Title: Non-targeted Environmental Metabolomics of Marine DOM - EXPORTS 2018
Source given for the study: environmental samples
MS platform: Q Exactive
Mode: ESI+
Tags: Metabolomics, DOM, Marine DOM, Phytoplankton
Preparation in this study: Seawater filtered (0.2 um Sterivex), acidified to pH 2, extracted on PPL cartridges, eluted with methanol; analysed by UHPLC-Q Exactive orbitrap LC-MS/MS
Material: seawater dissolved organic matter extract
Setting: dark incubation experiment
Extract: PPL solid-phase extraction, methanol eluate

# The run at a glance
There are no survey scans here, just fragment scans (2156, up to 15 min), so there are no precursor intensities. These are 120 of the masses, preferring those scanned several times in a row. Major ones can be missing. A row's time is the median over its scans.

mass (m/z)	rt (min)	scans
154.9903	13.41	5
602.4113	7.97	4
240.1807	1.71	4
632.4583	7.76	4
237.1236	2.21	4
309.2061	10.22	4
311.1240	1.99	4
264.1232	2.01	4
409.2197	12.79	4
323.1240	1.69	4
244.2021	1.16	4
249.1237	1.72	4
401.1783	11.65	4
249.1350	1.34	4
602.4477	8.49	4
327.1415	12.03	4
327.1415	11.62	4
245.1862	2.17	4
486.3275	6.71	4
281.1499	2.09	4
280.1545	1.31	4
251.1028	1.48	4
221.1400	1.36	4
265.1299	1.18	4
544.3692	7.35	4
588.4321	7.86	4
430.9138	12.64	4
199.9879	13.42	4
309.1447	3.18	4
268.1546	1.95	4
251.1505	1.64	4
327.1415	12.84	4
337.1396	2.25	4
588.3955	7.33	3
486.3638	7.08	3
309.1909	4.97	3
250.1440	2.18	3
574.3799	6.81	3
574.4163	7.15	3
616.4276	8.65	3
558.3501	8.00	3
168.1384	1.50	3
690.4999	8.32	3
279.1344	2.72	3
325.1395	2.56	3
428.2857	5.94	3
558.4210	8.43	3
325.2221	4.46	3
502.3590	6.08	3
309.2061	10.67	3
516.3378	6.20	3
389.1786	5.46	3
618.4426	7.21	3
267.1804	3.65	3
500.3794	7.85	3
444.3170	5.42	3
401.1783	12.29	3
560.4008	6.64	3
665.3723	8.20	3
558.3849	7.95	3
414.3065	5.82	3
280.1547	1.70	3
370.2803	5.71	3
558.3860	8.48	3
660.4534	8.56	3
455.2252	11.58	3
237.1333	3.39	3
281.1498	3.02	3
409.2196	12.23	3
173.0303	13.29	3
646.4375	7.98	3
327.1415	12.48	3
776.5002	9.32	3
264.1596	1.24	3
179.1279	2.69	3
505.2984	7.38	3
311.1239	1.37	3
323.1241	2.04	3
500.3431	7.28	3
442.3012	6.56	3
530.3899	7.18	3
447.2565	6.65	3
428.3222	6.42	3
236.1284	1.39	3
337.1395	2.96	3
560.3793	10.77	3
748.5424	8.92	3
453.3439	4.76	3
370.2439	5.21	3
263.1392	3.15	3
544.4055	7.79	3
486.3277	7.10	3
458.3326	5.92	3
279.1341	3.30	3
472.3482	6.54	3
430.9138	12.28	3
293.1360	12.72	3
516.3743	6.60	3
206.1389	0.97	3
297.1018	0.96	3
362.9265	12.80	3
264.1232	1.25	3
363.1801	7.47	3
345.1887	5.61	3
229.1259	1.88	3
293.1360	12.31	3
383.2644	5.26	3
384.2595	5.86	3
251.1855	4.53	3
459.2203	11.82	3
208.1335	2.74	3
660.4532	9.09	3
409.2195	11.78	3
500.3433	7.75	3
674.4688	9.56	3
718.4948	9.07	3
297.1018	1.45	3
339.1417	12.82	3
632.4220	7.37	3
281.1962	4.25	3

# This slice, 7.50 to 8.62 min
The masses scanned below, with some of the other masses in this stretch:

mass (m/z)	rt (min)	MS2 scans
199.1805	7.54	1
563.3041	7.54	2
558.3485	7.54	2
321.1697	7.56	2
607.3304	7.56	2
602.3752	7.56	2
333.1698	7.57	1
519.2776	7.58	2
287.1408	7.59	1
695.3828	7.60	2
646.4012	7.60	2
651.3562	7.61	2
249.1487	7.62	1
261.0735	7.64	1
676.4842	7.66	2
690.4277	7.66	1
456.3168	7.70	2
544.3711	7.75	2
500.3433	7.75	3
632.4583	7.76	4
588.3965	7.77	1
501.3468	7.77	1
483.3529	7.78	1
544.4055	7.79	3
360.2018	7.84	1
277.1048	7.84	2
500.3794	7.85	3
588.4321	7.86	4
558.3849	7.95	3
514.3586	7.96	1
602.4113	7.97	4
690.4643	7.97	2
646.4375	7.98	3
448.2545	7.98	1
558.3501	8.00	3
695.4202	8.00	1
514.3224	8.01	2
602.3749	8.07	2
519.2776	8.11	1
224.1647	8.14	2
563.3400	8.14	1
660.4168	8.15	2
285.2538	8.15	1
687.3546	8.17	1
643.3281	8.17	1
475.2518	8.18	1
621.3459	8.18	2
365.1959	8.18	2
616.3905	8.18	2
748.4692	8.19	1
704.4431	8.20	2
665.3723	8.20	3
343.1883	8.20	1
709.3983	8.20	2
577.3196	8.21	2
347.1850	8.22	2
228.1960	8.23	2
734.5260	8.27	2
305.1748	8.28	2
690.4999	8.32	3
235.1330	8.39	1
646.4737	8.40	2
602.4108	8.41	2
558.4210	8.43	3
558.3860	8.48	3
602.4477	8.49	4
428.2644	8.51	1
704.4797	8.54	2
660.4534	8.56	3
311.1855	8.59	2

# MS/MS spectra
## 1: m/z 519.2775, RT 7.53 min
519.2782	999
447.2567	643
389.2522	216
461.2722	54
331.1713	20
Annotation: Tentative composition C23H44NaO11+. Estimated probability 0.79.
Peak assignments: m/z 447.2567 C20H40NaO9+ loss of C3H4O2; m/z 461.2722 C21H42NaO9+ loss of C2H2O2; m/z 519.2782 precursor

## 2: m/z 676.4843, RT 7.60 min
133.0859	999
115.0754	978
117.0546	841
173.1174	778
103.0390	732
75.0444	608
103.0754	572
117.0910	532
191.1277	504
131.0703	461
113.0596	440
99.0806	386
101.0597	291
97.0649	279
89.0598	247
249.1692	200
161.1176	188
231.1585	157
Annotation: Ion C32H70NO13+, likely [M+NH4]+ of C32H66O13; structure open. Estimated probability 0.86.
Peak assignments: m/z 75.0444 C3H7O2+; m/z 89.0598 C4H9O2+; m/z 97.0649 C6H9O+; m/z 99.0806 C6H11O+; m/z 101.0597 C5H9O2+; m/z 103.0390 C4H7O3+; m/z 103.0754 C5H11O2+; m/z 113.0596 C6H9O2+; m/z 115.0754 C6H11O2+; m/z 117.0546 C5H9O3+; m/z 117.0910 C6H13O2+; m/z 131.0703 C6H11O3+; m/z 133.0859 C6H13O3+; m/z 161.1176 C8H17O3+; m/z 173.1174 C9H17O3+; m/z 191.1277 C9H19O4+; m/z 231.1585 C12H23O4+; m/z 249.1692 C12H25O5+

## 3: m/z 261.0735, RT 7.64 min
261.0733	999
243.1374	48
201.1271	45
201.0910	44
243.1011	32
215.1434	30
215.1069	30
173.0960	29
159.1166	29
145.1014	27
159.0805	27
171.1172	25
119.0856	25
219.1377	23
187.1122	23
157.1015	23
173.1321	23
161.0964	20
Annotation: Ion C12H14NaO5+, likely [M+Na]+ of C12H14O5; structure open.

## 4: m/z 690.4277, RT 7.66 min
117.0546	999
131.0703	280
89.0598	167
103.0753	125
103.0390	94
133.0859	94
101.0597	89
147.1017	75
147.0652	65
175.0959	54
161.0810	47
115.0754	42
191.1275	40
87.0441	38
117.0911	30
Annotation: Tentative composition C31H64NO15+. The call may need more than this one scan. Estimated probability 0.50.
Peak assignments: m/z 89.0598 C4H9O2+; m/z 101.0597 C5H9O2+; m/z 103.0390 C4H7O3+; m/z 103.0753 C5H11O2+; m/z 115.0754 C6H11O2+; m/z 117.0546 C5H9O3+; m/z 131.0703 C6H11O3+; m/z 133.0859 C6H13O3+; m/z 147.0652 C6H11O4+; m/z 147.1017 C7H15O3+; m/z 161.0810 C7H13O4+; m/z 175.0959 C8H15O4+

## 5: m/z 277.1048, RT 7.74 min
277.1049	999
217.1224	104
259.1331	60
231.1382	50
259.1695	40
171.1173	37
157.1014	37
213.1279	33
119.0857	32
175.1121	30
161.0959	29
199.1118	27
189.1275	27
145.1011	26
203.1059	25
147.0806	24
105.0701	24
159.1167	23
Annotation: Tentative composition C13H18NaO5+. Estimated probability 0.75.
Peak assignments: m/z 105.0701 C8H9+; m/z 119.0857 C9H11+; m/z 145.1011 C11H13+; m/z 147.0806 C10H11O+; m/z 157.1014 C12H13+; m/z 159.1167 C12H15+; m/z 161.0959 C11H13O+; m/z 175.1121 C12H15O+; m/z 203.1059 C13H15O2+; m/z 277.1049 precursor

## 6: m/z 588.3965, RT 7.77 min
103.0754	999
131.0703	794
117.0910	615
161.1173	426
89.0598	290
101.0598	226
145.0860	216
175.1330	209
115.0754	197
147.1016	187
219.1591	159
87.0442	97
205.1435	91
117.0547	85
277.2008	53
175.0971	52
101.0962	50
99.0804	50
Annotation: Fragments with one fitting formula: 161.1173 C8H17O3+, 147.1016 C7H15O3+, 145.0860 C7H13O3+, 131.0703 C6H11O3+, 117.0910 C6H13O2+, 117.0547 C5H9O3+, 115.0754 C6H11O2+, 103.0754 C5H11O2+, 101.0962 C6H13O+, 101.0598 C5H9O2+, 99.0804 C6H11O+, 89.0598 C4H9O2+, 87.0442 C4H7O2+.

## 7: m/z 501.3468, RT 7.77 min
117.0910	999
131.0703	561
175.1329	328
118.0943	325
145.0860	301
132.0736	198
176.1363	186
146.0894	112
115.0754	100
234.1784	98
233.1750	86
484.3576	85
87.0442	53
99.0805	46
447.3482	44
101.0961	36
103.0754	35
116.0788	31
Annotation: Tentative composition C23H50NO10+. The selected precursor is its M+1 isotope peak. Estimated probability 0.70.

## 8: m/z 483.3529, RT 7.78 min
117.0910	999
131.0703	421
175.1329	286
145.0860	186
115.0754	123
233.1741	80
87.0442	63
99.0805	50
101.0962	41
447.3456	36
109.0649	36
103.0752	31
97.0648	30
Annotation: Tentatively PPG (8), CC(O)COC(C)COC(C)COC(C)COC(C)COC(C)COC(C)COC(C)CO (C24H50O9, [M+H]+). Estimated probability 0.59. Class: Organooxygen compounds.
Possible structures for C24H50O9 [M+H]+ (probability): PPG (8), CC(O)COC(C)COC(C)COC(C)COC(C)COC(C)COC(C)COC(C)CO 0.59; CC(O)COC(C)COC(C)COC(C)COCC(C)OCC(C)OCC(C)OCC(C)O 0.06; OCCCOCCCOCCCOCCCOCCCOCCCOCCCOCCCO 0.06; none of these 0.29
Peak assignments: m/z 87.0442 C4H7O2+; m/z 99.0805 C6H11O+; m/z 101.0962 C6H13O+; m/z 115.0754 C6H11O2+; m/z 117.0910 C6H13O2+; m/z 131.0703 C6H11O3+; m/z 145.0860 C7H13O3+; m/z 175.1329 C9H19O3+; m/z 233.1741 C12H25O4+

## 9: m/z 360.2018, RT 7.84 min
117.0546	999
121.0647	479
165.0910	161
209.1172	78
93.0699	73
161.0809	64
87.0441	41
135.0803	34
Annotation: [M+NH4]+ of C17H26O7, probably COC(=O)COCCOCCOCCOCCOc1ccccc1. Estimated probability 0.72. Class: Phenol ethers.
Possible structures for C17H26O7 [M+NH4]+ (probability): COC(=O)COCCOCCOCCOCCOc1ccccc1 0.72; none of these 0.28
Peak assignments: m/z 87.0441 C4H7O2+; m/z 93.0699 C7H9+; m/z 117.0546 C5H9O3+ (*CCOCC(=O)OC); m/z 121.0647 C8H9O+ (*CCOc1ccccc1); m/z 161.0809 C7H13O4+ (*CCOCCOCC(=O)OC); m/z 165.0910 C10H13O2+ (*CCOCCOc1ccccc1); m/z 209.1172 C12H17O3+ (*CCOCCOCCOc1ccccc1)

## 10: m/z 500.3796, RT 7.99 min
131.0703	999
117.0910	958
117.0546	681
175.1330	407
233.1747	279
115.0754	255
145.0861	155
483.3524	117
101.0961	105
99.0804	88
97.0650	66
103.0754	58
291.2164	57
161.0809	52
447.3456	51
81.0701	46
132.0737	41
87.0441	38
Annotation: This mass peaks at the same time as that of scan 8, and together they fit one molecule, C24H50O9, as [M+H]+ there and [M+NH4]+ here. Likely PPG (8), CC(O)COC(C)COC(C)COC(C)COC(C)COC(C)COC(C)COC(C)CO or a close isomer (C24H50O9, [M+NH4]+). Estimated probability 0.78.
Possible structures for C24H50O9 [M+NH4]+ (probability): PPG (8), CC(O)COC(C)COC(C)COC(C)COC(C)COC(C)COC(C)COC(C)CO 0.22; OCCCOCCCOCCCOCCCOCCCOCCCOCCCOCCCO 0.10; none of these 0.68
Peak assignments: m/z 81.0701 C6H9+; m/z 97.0650 C6H9O+; m/z 99.0804 C6H11O+; m/z 101.0961 C6H13O+; m/z 103.0754 C5H11O2+; m/z 115.0754 C6H11O2+; m/z 117.0546 C5H9O3+; m/z 117.0910 C6H13O2+; m/z 131.0703 C6H11O3+; m/z 145.0861 C7H13O3+; m/z 161.0809 C7H13O4+; m/z 175.1330 C9H19O3+; m/z 233.1747 C12H25O4+; m/z 483.3524 C24H51O9+ loss of NH3

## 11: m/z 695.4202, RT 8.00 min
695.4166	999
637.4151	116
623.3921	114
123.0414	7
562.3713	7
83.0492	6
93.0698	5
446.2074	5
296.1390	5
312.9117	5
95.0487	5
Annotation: Tentative composition C32H64NaO14+. A better scan would help confirm this. Estimated probability 0.71.
Peak assignments: m/z 83.0492 C5H7O+; m/z 93.0698 C7H9+; m/z 95.0487 C6H7O+; m/z 123.0414 C5H8NaO2+; m/z 695.4166 precursor

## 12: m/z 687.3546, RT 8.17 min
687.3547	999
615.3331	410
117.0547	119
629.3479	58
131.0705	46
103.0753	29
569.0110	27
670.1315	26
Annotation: Ranked ion formulas (unconfirmed): C29H55N2O16+, score 0.19. Fragments with one fitting formula: 131.0705 C6H11O3+, 117.0547 C5H9O3+, 103.0753 C5H11O2+.

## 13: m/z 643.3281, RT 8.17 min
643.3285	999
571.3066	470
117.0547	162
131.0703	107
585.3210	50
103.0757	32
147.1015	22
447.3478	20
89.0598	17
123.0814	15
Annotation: Fragments with one fitting formula: 131.0703 C6H11O3+, 117.0547 C5H9O3+, 103.0757 C5H11O2+.

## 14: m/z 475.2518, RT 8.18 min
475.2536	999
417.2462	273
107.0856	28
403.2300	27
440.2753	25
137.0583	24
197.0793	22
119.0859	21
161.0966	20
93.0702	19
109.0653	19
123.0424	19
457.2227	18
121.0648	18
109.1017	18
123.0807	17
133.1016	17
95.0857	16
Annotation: Fragments with one fitting formula: 133.1016 C10H13+, 123.0807 C8H11O+, 121.0648 C8H9O+, 119.0859 C9H11+, 109.1017 C8H13+, 109.0653 C7H9O+, 107.0856 C8H11+, 95.0857 C7H11+, 93.0702 C7H9+.

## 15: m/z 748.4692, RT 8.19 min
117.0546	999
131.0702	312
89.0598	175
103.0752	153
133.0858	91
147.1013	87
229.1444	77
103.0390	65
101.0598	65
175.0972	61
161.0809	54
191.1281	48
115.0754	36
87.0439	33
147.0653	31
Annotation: Tentative composition C34H70NO16+. Estimated probability 0.54.
Peak assignments: m/z 89.0598 C4H9O2+; m/z 101.0598 C5H9O2+; m/z 103.0390 C4H7O3+; m/z 103.0752 C5H11O2+; m/z 117.0546 C5H9O3+; m/z 131.0702 C6H11O3+; m/z 133.0858 C6H13O3+; m/z 147.1013 C7H15O3+; m/z 161.0809 C7H13O4+; m/z 175.0972 C8H15O4+; m/z 191.1281 C9H19O4+; m/z 229.1444 C12H21O4+

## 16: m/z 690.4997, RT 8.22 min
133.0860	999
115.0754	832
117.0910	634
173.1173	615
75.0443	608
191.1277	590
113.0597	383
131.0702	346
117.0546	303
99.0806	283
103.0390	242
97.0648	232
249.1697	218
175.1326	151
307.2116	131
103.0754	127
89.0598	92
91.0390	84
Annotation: Ion C33H72NO13+, likely [M+NH4]+ of C33H68O13; structure open. Estimated probability 0.84.
Peak assignments: m/z 75.0443 C3H7O2+; m/z 89.0598 C4H9O2+; m/z 91.0390 C3H7O3+; m/z 97.0648 C6H9O+; m/z 99.0806 C6H11O+; m/z 103.0390 C4H7O3+; m/z 103.0754 C5H11O2+; m/z 113.0597 C6H9O2+; m/z 115.0754 C6H11O2+; m/z 117.0546 C5H9O3+; m/z 117.0910 C6H13O2+; m/z 131.0702 C6H11O3+; m/z 133.0860 C6H13O3+; m/z 173.1173 C9H17O3+; m/z 175.1326 C9H19O3+; m/z 191.1277 C9H19O4+; m/z 249.1697 C12H25O5+; m/z 307.2116 C15H31O6+

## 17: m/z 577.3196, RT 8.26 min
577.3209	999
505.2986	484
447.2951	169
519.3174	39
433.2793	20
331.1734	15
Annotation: Ion C26H50NaO12+, likely [M+Na]+ of C26H50O12; structure open. Estimated probability 0.74.
Possible structures for C26H50O12 [M+Na]+ (probability): CCCCCCC(=O)OCCOCCOCCOCCOCCOCCOCCOCCOCCC(=O)O 0.10; CCCCCCCC(=O)OCCOCCOCCOCCOCCOCCOCCOCCOCC(=O)O 0.03; none of these 0.87
Peak assignments: m/z 433.2793 C22H41O8+; m/z 447.2951 C23H43O8+; m/z 505.2986 C23H46NaO10+ loss of C3H4O2; m/z 519.3174 C26H47O10+; m/z 577.3209 precursor

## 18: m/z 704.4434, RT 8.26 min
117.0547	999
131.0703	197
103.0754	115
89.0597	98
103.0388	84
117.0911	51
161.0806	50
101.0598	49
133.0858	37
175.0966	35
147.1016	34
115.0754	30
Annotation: Ranked ion formulas (unconfirmed): C32H66NO15+, score 0.64. If right, neutral C32H62O15, [M+NH4]+. Assuming C32H66NO15+: fragments: 161.0806 C7H13O4+, 131.0703 C6H11O3+, 117.0911 C6H13O2+, 117.0547 C5H9O3+, 103.0754 C5H11O2+, 103.0388 C4H7O3+, 101.0598 C5H9O2+, 89.0597 C4H9O2+.

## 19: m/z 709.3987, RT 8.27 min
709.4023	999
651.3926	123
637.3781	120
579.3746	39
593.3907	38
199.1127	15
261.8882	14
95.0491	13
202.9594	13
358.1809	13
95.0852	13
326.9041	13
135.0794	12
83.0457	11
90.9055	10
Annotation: Fragments with one fitting formula: 95.0852 C7H11+, 95.0491 C6H7O+.

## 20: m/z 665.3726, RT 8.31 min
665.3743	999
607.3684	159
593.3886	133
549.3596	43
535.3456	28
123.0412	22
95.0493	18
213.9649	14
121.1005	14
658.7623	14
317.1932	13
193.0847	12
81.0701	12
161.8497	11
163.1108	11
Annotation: Fragments with one fitting formula: 95.0493 C6H7O+, 81.0701 C6H9+.

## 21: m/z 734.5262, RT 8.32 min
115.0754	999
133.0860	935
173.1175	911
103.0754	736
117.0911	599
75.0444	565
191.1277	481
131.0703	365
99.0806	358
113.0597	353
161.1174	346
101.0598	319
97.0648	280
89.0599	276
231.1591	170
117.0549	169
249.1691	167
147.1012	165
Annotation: Tentative composition C35H76NO14+. Estimated probability 0.65.
Peak assignments: m/z 75.0444 C3H7O2+; m/z 89.0599 C4H9O2+; m/z 97.0648 C6H9O+; m/z 99.0806 C6H11O+; m/z 101.0598 C5H9O2+; m/z 103.0754 C5H11O2+; m/z 113.0597 C6H9O2+; m/z 115.0754 C6H11O2+; m/z 117.0549 C5H9O3+; m/z 117.0911 C6H13O2+; m/z 131.0703 C6H11O3+; m/z 133.0860 C6H13O3+; m/z 147.1012 C7H15O3+; m/z 161.1174 C8H17O3+; m/z 173.1175 C9H17O3+; m/z 191.1277 C9H19O4+; m/z 231.1591 C12H23O4+; m/z 249.1691 C12H25O5+

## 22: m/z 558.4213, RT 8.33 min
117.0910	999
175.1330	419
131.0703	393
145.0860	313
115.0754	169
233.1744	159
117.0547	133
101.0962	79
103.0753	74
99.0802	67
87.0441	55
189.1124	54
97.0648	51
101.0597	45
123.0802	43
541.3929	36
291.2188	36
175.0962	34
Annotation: [M+NH4]+ of C27H56O10; a weak lead is PPG (9), CC(O)COC(C)COC(C)COC(C)COC(C)COC(C)COC(C)COC(C)COC(C)CO or something close to it. Estimated probability 0.69.
Possible structures for C27H56O10 [M+NH4]+ (probability): PPG (9), CC(O)COC(C)COC(C)COC(C)COC(C)COC(C)COC(C)COC(C)COC(C)CO 0.48; none of these 0.52
Peak assignments: m/z 87.0441 C4H7O2+; m/z 97.0648 C6H9O+; m/z 99.0802 C6H11O+; m/z 101.0597 C5H9O2+; m/z 101.0962 C6H13O+; m/z 103.0753 C5H11O2+; m/z 115.0754 C6H11O2+; m/z 117.0547 C5H9O3+; m/z 117.0910 C6H13O2+; m/z 123.0802 C8H11O+; m/z 131.0703 C6H11O3+; m/z 145.0860 C7H13O3+; m/z 175.1330 C9H19O3+; m/z 189.1124 C9H17O4+; m/z 233.1744 C12H25O4+

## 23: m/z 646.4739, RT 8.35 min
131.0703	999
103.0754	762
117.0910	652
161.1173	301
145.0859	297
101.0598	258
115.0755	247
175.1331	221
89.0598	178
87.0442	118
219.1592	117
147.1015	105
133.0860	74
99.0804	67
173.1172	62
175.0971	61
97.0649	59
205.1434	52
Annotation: Ion C31H68NO12+, likely [M+NH4]+ of C31H64O12; structure open. Estimated probability 0.81.
Peak assignments: m/z 87.0442 C4H7O2+; m/z 89.0598 C4H9O2+; m/z 97.0649 C6H9O+; m/z 99.0804 C6H11O+; m/z 101.0598 C5H9O2+; m/z 103.0754 C5H11O2+; m/z 115.0755 C6H11O2+; m/z 117.0910 C6H13O2+; m/z 131.0703 C6H11O3+; m/z 133.0860 C6H13O3+; m/z 145.0859 C7H13O3+; m/z 147.1015 C7H15O3+; m/z 161.1173 C8H17O3+; m/z 173.1172 C9H17O3+; m/z 175.0971 C8H15O4+; m/z 175.1331 C9H19O3+; m/z 205.1434 C10H21O4+; m/z 219.1592 C11H23O4+

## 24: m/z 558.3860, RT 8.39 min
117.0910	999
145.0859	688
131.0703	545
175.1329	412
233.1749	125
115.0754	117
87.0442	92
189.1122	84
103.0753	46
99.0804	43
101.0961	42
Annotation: Tentative composition C26H56NO11+. Estimated probability 0.55.
Peak assignments: m/z 87.0442 C4H7O2+; m/z 99.0804 C6H11O+; m/z 101.0961 C6H13O+; m/z 103.0753 C5H11O2+; m/z 115.0754 C6H11O2+; m/z 117.0910 C6H13O2+; m/z 131.0703 C6H11O3+; m/z 145.0859 C7H13O3+; m/z 175.1329 C9H19O3+; m/z 189.1122 C9H17O4+; m/z 233.1749 C12H25O4+

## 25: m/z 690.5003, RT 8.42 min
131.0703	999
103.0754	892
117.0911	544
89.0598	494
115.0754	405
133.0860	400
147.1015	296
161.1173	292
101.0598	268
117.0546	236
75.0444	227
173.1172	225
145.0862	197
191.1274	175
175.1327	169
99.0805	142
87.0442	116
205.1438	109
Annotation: Ion C33H72NO13+, likely [M+NH4]+ of C33H68O13; structure open. Estimated probability 0.88.
Peak assignments: m/z 75.0444 C3H7O2+; m/z 87.0442 C4H7O2+; m/z 89.0598 C4H9O2+; m/z 99.0805 C6H11O+; m/z 101.0598 C5H9O2+; m/z 103.0754 C5H11O2+; m/z 115.0754 C6H11O2+; m/z 117.0546 C5H9O3+; m/z 117.0911 C6H13O2+; m/z 131.0703 C6H11O3+; m/z 133.0860 C6H13O3+; m/z 145.0862 C7H13O3+; m/z 147.1015 C7H15O3+; m/z 161.1173 C8H17O3+; m/z 173.1172 C9H17O3+; m/z 175.1327 C9H19O3+; m/z 191.1274 C9H19O4+; m/z 205.1438 C10H21O4+

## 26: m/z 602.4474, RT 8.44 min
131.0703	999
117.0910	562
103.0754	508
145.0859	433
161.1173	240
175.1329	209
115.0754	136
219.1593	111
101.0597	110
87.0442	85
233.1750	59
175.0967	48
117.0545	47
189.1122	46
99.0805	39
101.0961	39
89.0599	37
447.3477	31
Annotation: Ion C29H64NO11+, likely [M+NH4]+ of C29H60O11; structure open. Estimated probability 0.95.
Peak assignments: m/z 87.0442 C4H7O2+; m/z 101.0597 C5H9O2+; m/z 103.0754 C5H11O2+; m/z 115.0754 C6H11O2+; m/z 117.0545 C5H9O3+; m/z 117.0910 C6H13O2+; m/z 131.0703 C6H11O3+; m/z 145.0859 C7H13O3+; m/z 161.1173 C8H17O3+; m/z 175.0967 C8H15O4+; m/z 175.1329 C9H19O3+; m/z 189.1122 C9H17O4+; m/z 219.1593 C11H23O4+; m/z 233.1750 C12H25O4+

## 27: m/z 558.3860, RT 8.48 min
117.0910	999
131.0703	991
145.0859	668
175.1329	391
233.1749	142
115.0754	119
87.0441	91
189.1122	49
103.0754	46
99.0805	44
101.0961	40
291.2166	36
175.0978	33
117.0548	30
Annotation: Tentative composition C26H56NO11+. Estimated probability 0.55.
Peak assignments: m/z 87.0441 C4H7O2+; m/z 99.0805 C6H11O+; m/z 103.0754 C5H11O2+; m/z 115.0754 C6H11O2+; m/z 117.0910 C6H13O2+; m/z 131.0703 C6H11O3+; m/z 145.0859 C7H13O3+; m/z 175.1329 C9H19O3+; m/z 189.1122 C9H17O4+; m/z 233.1749 C12H25O4+

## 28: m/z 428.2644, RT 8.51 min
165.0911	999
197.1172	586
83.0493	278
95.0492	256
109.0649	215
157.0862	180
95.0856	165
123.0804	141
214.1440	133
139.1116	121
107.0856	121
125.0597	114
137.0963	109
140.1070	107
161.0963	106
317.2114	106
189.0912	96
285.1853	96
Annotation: The ion is C22H38NO7+. Estimated probability 1.00.
Peak assignments: m/z 83.0493 C5H7O+; m/z 95.0492 C6H7O+; m/z 95.0856 C7H11+; m/z 107.0856 C8H11+; m/z 109.0649 C7H9O+; m/z 123.0804 C8H11O+; m/z 125.0597 C7H9O2+; m/z 137.0963 C9H13O+; m/z 139.1116 C9H15O+; m/z 140.1070 C8H14NO+; m/z 157.0862 C8H13O3+; m/z 161.0963 C11H13O+; m/z 165.0911 C10H13O2+; m/z 189.0912 C12H13O2+; m/z 197.1172 C11H17O3+; m/z 214.1440 C11H20NO3+; m/z 285.1853 C19H25O2+; m/z 317.2114 C20H29O3+

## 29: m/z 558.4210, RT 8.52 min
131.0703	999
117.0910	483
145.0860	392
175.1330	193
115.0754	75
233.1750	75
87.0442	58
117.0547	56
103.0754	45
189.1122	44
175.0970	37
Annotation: [M+NH4]+ of C27H56O10; a weak lead is PPG (9), CC(O)COC(C)COC(C)COC(C)COC(C)COC(C)COC(C)COC(C)COC(C)CO or something close to it. Estimated probability 0.70.
Possible structures for C27H56O10 [M+NH4]+ (probability): PPG (9), CC(O)COC(C)COC(C)COC(C)COC(C)COC(C)COC(C)COC(C)COC(C)CO 0.48; none of these 0.52
Peak assignments: m/z 87.0442 C4H7O2+; m/z 103.0754 C5H11O2+; m/z 115.0754 C6H11O2+; m/z 117.0547 C5H9O3+; m/z 117.0910 C6H13O2+; m/z 131.0703 C6H11O3+; m/z 145.0860 C7H13O3+; m/z 175.1330 C9H19O3+; m/z 189.1122 C9H17O4+; m/z 233.1750 C12H25O4+

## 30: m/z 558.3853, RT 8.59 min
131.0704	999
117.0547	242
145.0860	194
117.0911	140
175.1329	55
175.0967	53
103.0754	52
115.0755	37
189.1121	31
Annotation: Ion C26H56NO11+, likely [M+NH4]+ of C26H52O11; structure open. Estimated probability 0.94.
Peak assignments: m/z 103.0754 C5H11O2+; m/z 117.0547 C5H9O3+; m/z 117.0911 C6H13O2+; m/z 131.0704 C6H11O3+; m/z 145.0860 C7H13O3+; m/z 175.0967 C8H15O4+; m/z 175.1329 C9H19O3+

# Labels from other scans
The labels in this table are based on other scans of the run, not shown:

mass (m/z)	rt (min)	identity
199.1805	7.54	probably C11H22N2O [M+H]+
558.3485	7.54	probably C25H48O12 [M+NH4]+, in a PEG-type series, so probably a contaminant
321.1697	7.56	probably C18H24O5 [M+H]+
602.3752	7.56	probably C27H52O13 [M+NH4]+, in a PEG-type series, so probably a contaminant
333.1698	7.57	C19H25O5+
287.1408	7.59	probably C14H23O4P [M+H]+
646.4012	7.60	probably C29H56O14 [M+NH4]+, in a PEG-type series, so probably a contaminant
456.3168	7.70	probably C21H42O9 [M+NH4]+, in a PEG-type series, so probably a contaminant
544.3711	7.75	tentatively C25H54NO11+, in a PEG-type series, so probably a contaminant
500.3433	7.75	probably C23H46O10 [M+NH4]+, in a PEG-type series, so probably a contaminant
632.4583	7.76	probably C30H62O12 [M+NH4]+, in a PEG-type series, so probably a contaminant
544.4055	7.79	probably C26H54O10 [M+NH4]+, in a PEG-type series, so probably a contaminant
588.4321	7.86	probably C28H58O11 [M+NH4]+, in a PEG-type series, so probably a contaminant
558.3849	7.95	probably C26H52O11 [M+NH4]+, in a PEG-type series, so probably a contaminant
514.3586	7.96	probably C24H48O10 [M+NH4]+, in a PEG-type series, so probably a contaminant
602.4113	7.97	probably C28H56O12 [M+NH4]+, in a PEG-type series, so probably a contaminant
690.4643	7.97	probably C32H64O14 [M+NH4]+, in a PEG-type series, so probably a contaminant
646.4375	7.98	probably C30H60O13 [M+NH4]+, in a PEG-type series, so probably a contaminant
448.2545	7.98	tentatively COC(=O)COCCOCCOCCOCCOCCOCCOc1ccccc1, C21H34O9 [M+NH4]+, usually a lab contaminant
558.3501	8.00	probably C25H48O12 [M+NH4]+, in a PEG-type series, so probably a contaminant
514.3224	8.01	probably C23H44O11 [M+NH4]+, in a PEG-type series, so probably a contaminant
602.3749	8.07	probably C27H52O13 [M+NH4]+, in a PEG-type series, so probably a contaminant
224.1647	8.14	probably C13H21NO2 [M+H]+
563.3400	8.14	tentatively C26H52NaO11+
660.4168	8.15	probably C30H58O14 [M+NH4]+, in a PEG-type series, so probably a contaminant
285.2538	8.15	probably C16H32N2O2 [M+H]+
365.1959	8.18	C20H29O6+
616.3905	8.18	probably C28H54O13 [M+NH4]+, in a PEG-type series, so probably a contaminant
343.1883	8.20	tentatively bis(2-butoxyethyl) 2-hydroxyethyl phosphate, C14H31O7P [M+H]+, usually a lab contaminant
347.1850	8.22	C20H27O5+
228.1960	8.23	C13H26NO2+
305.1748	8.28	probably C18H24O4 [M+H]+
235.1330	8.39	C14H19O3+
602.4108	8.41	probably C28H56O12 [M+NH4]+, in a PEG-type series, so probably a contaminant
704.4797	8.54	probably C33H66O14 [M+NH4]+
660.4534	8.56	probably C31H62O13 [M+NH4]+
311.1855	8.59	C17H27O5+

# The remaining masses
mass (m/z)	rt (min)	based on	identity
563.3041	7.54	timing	probably [M+Na]+ of the molecule that gives 558.3485 (C25H48O12), in a PEG-type series, so probably a contaminant
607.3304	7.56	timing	probably [M+Na]+ of the molecule that gives 602.3752 (C27H52O13), in a PEG-type series, so probably a contaminant
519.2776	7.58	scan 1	tentatively C23H44NaO11+, in a PEG-type series, so probably a contaminant
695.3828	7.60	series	probably a PEG-type polymer or detergent, one of a series 44.026 Da apart in neutral mass
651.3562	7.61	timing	probably [M+Na]+ of the molecule that gives 646.4012 (C29H56O14), in a PEG-type series, so probably a contaminant
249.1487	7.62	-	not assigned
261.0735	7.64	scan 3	probably C12H14O5 [M+Na]+
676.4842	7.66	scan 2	probably C32H66O13 [M+NH4]+, in a PEG-type series, so probably a contaminant
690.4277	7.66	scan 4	tentatively C31H64NO15+, in a PEG-type series, so probably a contaminant
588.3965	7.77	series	probably a PEG-type polymer or detergent, one of a series 44.026 Da apart in neutral mass
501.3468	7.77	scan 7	perhaps an isotope peak of C23H50NO10+
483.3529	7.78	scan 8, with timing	probably [M+H]+ of the molecule that gives 500.3794 (likely PPG (8) or an isomer), usually a lab contaminant
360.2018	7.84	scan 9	likely COC(=O)COCCOCCOCCOCCOc1ccccc1, C17H26O7 [M+NH4]+, usually a lab contaminant
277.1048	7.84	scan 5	tentatively C13H18NaO5+
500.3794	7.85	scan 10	likely PPG (8) or an isomer, C24H50O9 [M+NH4]+, usually a lab contaminant
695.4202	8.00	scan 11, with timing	probably [M+Na]+ of the molecule that gives 690.4643 (C32H64O14), in a PEG-type series, so probably a contaminant
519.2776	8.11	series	probably a PEG-type polymer or detergent, one of a series 44.026 Da apart in neutral mass
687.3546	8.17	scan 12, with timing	probably [M+2Na-H]+ of the molecule that gives 660.4168 (C30H58O14), in a PEG-type series, so probably a contaminant
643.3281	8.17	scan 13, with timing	probably [M+2Na-H]+ of the molecule that gives 616.3905 (C28H54O13), in a PEG-type series, so probably a contaminant
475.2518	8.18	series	probably a PEG-type polymer or detergent, one of a series 44.026 Da apart in neutral mass
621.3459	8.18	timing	probably [M+Na]+ of the molecule that gives 616.3905 (C28H54O13), in a PEG-type series, so probably a contaminant
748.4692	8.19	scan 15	tentatively C34H70NO16+, in a PEG-type series, so probably a contaminant
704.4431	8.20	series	probably a PEG-type polymer or detergent, one of a series 44.026 Da apart in neutral mass
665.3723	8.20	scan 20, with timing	probably [M+Na]+ of the molecule that gives 660.4168 (C30H58O14), in a PEG-type series, so probably a contaminant
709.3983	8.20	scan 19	not assigned
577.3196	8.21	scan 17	probably C26H50O12 [M+Na]+
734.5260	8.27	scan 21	tentatively C35H76NO14+
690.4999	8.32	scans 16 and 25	probably C33H68O13 [M+NH4]+
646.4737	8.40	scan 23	probably C31H64O12 [M+NH4]+
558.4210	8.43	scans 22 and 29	tentatively PPG (9) or an isomer, C27H56O10 [M+NH4]+, usually a lab contaminant
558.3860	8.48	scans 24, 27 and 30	probably C26H52O11 [M+NH4]+, in a PEG-type series, so probably a contaminant
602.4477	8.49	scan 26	probably C29H60O11 [M+NH4]+
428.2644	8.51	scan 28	C22H38NO7+

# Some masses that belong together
- At 7.54 min, 2 masses probably come from one molecule, C25H48O12, in a PEG-type series, so probably a contaminant: 558.3485 [M+NH4]+ and 563.3041 [M+Na]+.
- At 7.56 min, 2 masses probably come from one molecule, C27H52O13, in a PEG-type series, so probably a contaminant: 602.3752 [M+NH4]+ and 607.3304 [M+Na]+.
- At 7.60 min, 2 masses probably come from one molecule, C29H56O14, in a PEG-type series, so probably a contaminant: 646.4012 [M+NH4]+ and 651.3562 [M+Na]+.
- At 7.85 min, 2 masses probably come from one molecule, likely PPG (8) or an isomer (C24H50O9), usually a lab contaminant: 500.3794 [M+NH4]+ and 483.3529 [M+H]+.
- At 7.97 min, 2 masses probably come from one molecule, C32H64O14, in a PEG-type series, so probably a contaminant: 690.4643 [M+NH4]+ and 695.4202 [M+Na]+.
- At 8.15 min, 3 masses probably come from one molecule, C30H58O14, in a PEG-type series, so probably a contaminant: 660.4168 [M+NH4]+, 665.3723 [M+Na]+ and 687.3546 [M+2Na-H]+.
- At 8.18 min, 3 masses probably come from one molecule, C28H54O13, in a PEG-type series, so probably a contaminant: 616.3905 [M+NH4]+, 621.3459 [M+Na]+ and 643.3281 [M+2Na-H]+.